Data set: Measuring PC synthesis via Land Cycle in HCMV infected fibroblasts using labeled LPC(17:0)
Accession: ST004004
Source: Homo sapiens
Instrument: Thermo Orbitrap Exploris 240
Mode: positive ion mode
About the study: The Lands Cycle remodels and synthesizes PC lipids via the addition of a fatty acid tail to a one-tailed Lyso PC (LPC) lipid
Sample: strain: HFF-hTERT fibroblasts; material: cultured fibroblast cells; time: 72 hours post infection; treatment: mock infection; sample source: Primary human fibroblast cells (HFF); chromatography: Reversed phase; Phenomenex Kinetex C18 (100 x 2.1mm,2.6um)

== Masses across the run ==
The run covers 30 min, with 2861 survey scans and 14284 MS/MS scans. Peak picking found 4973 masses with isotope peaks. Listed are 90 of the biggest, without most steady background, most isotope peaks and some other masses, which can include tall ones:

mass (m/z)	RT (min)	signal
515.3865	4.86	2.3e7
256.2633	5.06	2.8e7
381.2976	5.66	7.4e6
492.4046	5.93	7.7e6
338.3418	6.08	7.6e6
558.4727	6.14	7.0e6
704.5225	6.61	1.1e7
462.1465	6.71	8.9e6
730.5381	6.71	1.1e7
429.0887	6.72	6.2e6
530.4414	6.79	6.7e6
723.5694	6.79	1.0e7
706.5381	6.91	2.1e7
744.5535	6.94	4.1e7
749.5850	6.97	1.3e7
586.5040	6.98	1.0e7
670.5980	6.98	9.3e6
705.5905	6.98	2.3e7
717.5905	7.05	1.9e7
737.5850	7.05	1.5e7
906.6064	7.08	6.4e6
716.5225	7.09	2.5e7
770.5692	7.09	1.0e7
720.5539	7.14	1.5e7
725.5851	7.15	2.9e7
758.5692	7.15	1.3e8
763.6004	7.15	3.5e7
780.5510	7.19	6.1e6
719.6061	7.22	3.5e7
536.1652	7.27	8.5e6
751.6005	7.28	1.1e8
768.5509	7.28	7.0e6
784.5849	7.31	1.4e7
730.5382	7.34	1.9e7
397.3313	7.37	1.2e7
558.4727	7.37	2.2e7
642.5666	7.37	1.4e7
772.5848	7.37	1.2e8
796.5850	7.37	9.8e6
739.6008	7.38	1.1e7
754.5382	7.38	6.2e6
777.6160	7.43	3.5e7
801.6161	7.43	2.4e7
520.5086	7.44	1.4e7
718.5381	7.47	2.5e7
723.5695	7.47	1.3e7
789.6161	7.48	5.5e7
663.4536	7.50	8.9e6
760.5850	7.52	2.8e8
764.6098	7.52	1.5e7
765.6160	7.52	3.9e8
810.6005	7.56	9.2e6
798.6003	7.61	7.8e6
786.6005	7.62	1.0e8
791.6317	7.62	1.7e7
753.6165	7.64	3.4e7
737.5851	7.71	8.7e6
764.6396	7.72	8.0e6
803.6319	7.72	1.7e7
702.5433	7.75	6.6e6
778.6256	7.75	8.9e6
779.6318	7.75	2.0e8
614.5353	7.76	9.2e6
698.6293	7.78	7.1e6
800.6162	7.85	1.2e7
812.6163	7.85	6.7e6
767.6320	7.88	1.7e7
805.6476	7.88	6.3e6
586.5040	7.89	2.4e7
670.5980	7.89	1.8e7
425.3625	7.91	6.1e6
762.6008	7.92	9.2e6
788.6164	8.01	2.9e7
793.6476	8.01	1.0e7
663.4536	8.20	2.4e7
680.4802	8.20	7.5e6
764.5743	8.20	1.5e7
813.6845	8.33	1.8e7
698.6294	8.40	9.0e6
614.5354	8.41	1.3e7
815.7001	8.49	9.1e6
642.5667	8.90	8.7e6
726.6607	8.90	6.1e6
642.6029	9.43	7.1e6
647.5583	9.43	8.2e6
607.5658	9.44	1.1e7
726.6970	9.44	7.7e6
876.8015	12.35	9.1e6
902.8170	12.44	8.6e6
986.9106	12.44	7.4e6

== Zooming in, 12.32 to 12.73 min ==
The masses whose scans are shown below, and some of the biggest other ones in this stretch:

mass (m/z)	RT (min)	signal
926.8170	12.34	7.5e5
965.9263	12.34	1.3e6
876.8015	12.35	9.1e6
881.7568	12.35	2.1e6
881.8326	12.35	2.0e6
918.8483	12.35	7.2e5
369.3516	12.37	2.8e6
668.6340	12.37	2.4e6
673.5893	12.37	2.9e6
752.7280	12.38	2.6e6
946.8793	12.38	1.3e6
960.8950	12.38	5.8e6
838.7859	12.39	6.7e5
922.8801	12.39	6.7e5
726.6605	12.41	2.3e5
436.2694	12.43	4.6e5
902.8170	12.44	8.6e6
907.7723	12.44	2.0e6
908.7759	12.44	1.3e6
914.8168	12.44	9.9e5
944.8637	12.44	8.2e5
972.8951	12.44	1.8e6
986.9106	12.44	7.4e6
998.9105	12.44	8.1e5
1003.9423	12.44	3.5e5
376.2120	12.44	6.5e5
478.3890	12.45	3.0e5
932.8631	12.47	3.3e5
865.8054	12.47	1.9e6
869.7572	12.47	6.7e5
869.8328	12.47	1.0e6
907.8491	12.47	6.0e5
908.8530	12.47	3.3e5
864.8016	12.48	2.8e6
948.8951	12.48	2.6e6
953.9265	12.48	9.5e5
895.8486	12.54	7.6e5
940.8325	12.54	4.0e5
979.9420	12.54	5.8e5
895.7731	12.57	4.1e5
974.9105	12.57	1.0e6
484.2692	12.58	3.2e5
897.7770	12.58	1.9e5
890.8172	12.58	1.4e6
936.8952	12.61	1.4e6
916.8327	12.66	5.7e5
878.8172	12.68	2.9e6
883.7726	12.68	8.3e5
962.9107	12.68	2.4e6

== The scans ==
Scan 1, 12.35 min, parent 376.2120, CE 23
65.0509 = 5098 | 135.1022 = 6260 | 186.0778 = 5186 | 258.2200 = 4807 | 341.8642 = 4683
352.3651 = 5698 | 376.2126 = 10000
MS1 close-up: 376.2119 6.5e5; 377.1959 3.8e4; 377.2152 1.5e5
Ion formula probably C21H30NO5+. A better scan would help confirm this.

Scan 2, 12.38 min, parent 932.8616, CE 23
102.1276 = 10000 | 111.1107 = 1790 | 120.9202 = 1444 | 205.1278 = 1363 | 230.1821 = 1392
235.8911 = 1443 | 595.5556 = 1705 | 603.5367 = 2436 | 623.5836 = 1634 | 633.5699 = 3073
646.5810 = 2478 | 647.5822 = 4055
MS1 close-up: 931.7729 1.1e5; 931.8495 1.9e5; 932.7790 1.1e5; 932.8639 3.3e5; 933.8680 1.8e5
The ion is C59H114NO6+. A better scan would help confirm this.

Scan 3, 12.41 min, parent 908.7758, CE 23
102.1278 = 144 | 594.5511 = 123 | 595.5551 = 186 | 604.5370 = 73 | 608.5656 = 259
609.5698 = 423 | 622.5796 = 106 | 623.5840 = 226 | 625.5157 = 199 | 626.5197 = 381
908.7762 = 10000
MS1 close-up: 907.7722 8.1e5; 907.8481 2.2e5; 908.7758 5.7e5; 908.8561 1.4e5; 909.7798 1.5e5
The ion is C57H104NaO6+. What was isolated is the M+1 isotope of that ion.

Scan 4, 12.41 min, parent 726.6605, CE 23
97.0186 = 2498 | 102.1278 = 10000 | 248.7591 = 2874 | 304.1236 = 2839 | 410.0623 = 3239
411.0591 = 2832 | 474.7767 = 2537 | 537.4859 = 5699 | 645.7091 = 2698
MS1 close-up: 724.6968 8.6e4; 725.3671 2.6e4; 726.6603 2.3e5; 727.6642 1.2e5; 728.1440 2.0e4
Ion formula probably C44H88NO6+.

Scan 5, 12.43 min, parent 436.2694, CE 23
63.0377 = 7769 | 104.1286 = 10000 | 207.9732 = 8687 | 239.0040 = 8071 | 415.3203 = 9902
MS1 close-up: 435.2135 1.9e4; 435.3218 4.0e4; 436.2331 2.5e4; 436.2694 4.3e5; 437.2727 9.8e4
Ion formula probably C24H38NO6+. A better scan would help confirm this. Some main peaks are unassigned, so the spectrum may be mixed.

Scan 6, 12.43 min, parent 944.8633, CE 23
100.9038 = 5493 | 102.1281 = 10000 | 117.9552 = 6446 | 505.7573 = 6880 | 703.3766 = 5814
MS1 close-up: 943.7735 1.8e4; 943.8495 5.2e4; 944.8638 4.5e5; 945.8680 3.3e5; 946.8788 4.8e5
Ion formula probably C60H114NO6+.

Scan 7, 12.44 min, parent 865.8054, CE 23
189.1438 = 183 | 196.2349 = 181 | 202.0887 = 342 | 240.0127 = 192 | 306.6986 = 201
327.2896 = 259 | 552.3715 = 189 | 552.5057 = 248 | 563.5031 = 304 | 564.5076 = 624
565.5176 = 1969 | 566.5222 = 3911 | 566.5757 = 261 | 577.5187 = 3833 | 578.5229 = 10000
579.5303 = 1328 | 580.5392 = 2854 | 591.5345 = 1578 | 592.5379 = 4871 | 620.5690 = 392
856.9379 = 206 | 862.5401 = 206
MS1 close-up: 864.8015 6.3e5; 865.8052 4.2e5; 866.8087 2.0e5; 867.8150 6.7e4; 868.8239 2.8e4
The ion is C54H106NO6+. What was isolated is the M+1 isotope of that ion.

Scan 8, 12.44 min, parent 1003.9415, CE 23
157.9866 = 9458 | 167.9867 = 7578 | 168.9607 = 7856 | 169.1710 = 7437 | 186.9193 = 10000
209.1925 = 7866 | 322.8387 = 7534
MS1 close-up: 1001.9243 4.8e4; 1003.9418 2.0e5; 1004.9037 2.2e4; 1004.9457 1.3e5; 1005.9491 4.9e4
Ion formula probably C63H123N2O6+. This ion alone may not settle the call. Some main peaks are unassigned, so the spectrum may be mixed.

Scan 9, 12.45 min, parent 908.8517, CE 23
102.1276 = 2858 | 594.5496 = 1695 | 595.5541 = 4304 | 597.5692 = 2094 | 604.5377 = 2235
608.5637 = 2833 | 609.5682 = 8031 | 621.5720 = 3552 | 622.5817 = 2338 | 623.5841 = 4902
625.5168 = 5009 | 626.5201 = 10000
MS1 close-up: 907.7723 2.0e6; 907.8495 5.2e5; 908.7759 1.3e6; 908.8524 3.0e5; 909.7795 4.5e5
Ion formula probably C57H112NO6+. What was isolated is the M+2 isotope of that ion. The spectrum may be mixed.

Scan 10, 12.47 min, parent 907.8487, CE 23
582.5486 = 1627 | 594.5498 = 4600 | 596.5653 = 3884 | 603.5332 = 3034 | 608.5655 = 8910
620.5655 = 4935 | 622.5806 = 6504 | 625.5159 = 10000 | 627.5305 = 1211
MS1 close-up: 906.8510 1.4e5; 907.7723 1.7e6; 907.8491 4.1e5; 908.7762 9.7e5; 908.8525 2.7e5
Ion formula probably C57H112NO6+. What was isolated is the M+1 isotope of that ion. The spectrum may be mixed.

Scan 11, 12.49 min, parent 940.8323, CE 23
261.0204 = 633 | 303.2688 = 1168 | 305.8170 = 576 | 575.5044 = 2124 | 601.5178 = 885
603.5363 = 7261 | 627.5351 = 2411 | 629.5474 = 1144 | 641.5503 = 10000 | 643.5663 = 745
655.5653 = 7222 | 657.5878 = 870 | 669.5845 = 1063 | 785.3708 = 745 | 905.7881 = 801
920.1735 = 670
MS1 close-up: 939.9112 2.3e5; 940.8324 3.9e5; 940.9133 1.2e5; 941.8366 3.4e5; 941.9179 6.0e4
triacylglycerol; TG 57:5; C60H106O6; [M+NH4]+.
Peaks:
303.2688 C21H35O+
575.5044 C37H67O4+
601.5178 C39H69O4+
627.5351 C41H71O4+
641.5503 C42H73O4+
643.5663 C42H75O4+
655.5653 C43H75O4+

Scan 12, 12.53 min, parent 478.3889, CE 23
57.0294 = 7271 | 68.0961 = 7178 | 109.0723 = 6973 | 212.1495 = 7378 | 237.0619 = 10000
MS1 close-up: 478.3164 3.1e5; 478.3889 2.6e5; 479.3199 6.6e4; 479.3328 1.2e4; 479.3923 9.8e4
Ion formula probably C29H52NO4+. A better scan would help confirm this. Some main peaks are unassigned, so the spectrum may be mixed. The spectrum may be mixed.

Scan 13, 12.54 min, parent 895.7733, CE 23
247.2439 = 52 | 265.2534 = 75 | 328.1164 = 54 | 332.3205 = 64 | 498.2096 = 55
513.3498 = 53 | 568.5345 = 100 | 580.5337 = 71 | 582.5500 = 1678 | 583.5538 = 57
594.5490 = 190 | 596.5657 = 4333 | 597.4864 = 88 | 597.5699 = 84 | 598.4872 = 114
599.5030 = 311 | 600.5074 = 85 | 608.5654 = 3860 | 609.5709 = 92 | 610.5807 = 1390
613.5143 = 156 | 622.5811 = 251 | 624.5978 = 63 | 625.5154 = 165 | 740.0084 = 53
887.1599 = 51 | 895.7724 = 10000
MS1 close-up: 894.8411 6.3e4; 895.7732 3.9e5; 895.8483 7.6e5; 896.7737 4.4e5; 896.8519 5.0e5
Ion formula probably C56H104NaO6+. The spectrum may be mixed.

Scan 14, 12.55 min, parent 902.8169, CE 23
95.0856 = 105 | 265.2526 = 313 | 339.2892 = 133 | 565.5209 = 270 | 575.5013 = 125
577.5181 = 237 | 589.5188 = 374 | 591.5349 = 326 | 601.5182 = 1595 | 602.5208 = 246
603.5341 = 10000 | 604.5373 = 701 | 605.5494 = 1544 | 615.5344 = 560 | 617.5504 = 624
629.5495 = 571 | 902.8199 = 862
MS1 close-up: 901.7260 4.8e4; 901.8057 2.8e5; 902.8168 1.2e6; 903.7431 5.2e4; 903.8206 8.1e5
Level 3: TG 54:3 | C57H104O6 | [M+NH4]+.
Peaks:
601.5182 C39H69O4+
603.5341 C39H71O4+
605.5494 C39H73O4+
615.5344 C40H71O4+
617.5504 C40H73O4+
629.5495 C41H73O4+
902.8199 C57H108NO6+ precursor

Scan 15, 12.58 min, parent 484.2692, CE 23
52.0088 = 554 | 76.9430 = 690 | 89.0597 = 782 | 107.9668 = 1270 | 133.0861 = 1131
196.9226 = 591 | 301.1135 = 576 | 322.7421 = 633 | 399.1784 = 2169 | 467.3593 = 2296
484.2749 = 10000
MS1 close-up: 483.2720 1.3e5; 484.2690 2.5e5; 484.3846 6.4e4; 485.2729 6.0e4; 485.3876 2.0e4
No annotation.

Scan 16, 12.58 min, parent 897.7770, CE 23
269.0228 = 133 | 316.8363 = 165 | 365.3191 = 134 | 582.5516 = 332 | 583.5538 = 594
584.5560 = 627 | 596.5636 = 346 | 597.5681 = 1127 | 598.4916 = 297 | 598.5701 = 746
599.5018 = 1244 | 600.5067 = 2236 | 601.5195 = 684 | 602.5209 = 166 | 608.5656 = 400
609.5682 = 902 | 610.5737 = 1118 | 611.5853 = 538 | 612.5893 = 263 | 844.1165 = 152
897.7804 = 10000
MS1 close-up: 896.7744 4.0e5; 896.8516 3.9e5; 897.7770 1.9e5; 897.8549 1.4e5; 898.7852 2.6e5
Ion formula probably C57H102NO6+. What was isolated is the M+1 isotope of that ion.

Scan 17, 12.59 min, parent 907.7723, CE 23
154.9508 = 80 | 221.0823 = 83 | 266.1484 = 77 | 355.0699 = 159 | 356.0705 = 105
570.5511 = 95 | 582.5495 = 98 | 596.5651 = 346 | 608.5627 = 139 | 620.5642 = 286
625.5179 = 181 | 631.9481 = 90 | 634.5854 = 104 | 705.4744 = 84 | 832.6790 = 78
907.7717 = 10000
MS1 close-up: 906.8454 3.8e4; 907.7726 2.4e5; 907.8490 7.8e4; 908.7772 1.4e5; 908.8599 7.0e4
Elutes with scan 14, and together they fit one molecule, C57H104O6, as [M+NH4]+ there and [M+Na]+ here. The ion is then C57H104NaO6+.

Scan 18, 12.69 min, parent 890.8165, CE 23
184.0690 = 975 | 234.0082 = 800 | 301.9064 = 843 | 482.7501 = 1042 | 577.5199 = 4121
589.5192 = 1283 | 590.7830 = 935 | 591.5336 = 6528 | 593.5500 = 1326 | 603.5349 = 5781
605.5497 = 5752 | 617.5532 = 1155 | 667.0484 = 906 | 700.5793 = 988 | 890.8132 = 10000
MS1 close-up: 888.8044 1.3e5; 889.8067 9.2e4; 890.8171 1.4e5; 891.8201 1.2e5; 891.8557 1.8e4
Lipid: TG 53:2 (C56H104O6, [M+NH4]+).
Peaks:
577.5199 C37H69O4+
589.5192 C38H69O4+
591.5336 C38H71O4+
593.5500 C38H73O4+
603.5349 C39H71O4+
605.5497 C39H73O4+
890.8132 C56H108NO6+ precursor

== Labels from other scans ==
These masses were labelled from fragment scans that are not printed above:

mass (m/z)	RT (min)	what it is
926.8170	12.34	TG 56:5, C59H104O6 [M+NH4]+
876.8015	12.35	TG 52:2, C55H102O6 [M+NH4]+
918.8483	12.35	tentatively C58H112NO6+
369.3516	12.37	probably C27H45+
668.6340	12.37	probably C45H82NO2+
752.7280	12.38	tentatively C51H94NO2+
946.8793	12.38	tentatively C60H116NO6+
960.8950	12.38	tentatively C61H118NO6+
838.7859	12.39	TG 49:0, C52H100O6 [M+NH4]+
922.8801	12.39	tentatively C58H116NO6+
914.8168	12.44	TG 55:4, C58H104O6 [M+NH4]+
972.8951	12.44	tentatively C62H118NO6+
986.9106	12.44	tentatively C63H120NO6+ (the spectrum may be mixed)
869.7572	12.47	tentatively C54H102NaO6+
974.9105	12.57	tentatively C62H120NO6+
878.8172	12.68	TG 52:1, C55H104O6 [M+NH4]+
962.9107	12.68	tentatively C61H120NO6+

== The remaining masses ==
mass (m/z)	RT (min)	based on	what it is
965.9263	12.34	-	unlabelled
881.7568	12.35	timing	probably [M+Na]+ of the molecule that gives 876.8015 (TG 52:2)
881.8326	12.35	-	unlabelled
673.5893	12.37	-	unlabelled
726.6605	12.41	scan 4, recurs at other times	tentatively C44H88NO6+ (perhaps background, or a peak's tail)
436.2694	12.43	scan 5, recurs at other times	tentatively C24H38NO6+ (the spectrum may be mixed) (perhaps background, or a peak's tail)
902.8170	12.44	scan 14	TG 54:3, C57H104O6 [M+NH4]+
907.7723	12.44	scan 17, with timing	probably [M+Na]+ of the molecule that gives 902.8170 (TG 54:3)
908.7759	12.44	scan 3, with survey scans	probably an isotope peak of 907.7723
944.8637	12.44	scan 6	tentatively C60H114NO6+
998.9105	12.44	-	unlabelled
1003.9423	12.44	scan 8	tentatively C63H123N2O6+ (the spectrum may be mixed)
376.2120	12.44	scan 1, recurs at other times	tentatively C21H30NO5+ (perhaps background, or a peak's tail)
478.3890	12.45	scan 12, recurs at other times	tentatively C29H52NO4+ (the spectrum may be mixed) (perhaps background, or a peak's tail)
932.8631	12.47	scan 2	probably C59H114NO6+
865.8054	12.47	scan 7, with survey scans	probably an isotope peak of 864.8016
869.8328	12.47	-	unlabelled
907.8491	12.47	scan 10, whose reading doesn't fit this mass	unlabelled
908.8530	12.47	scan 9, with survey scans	probably an isotope peak of 907.8491
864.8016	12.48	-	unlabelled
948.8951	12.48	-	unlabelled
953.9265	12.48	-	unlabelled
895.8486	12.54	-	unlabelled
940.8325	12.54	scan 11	TG 57:5, C60H106O6 [M+NH4]+
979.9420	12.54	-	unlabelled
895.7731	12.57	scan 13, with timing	probably [M+Na]+ of the molecule that gives 890.8172 (TG 53:2)
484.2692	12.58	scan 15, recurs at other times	unlabelled (perhaps background, or a peak's tail)
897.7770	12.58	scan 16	perhaps an isotope peak of C57H102NO6+
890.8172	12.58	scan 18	TG 53:2, C56H104O6 [M+NH4]+
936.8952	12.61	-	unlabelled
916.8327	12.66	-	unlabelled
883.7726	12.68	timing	probably [M+Na]+ of the molecule that gives 878.8172 (TG 52:1)

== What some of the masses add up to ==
- At 12.35 min, 2 masses probably come from one molecule, TG 52:2 (C55H102O6): 876.8015 [M+NH4]+ and 881.7568 [M+Na]+.
- At 12.44 min, 2 masses probably come from one molecule, TG 54:3 (C57H104O6): 902.8170 [M+NH4]+ and 907.7723 [M+Na]+.
- At 12.58 min, 2 masses probably come from one molecule, TG 53:2 (C56H104O6): 890.8172 [M+NH4]+ and 895.7731 [M+Na]+.
- At 12.68 min, 2 masses probably come from one molecule, TG 52:1 (C55H104O6): 878.8172 [M+NH4]+ and 883.7726 [M+Na]+.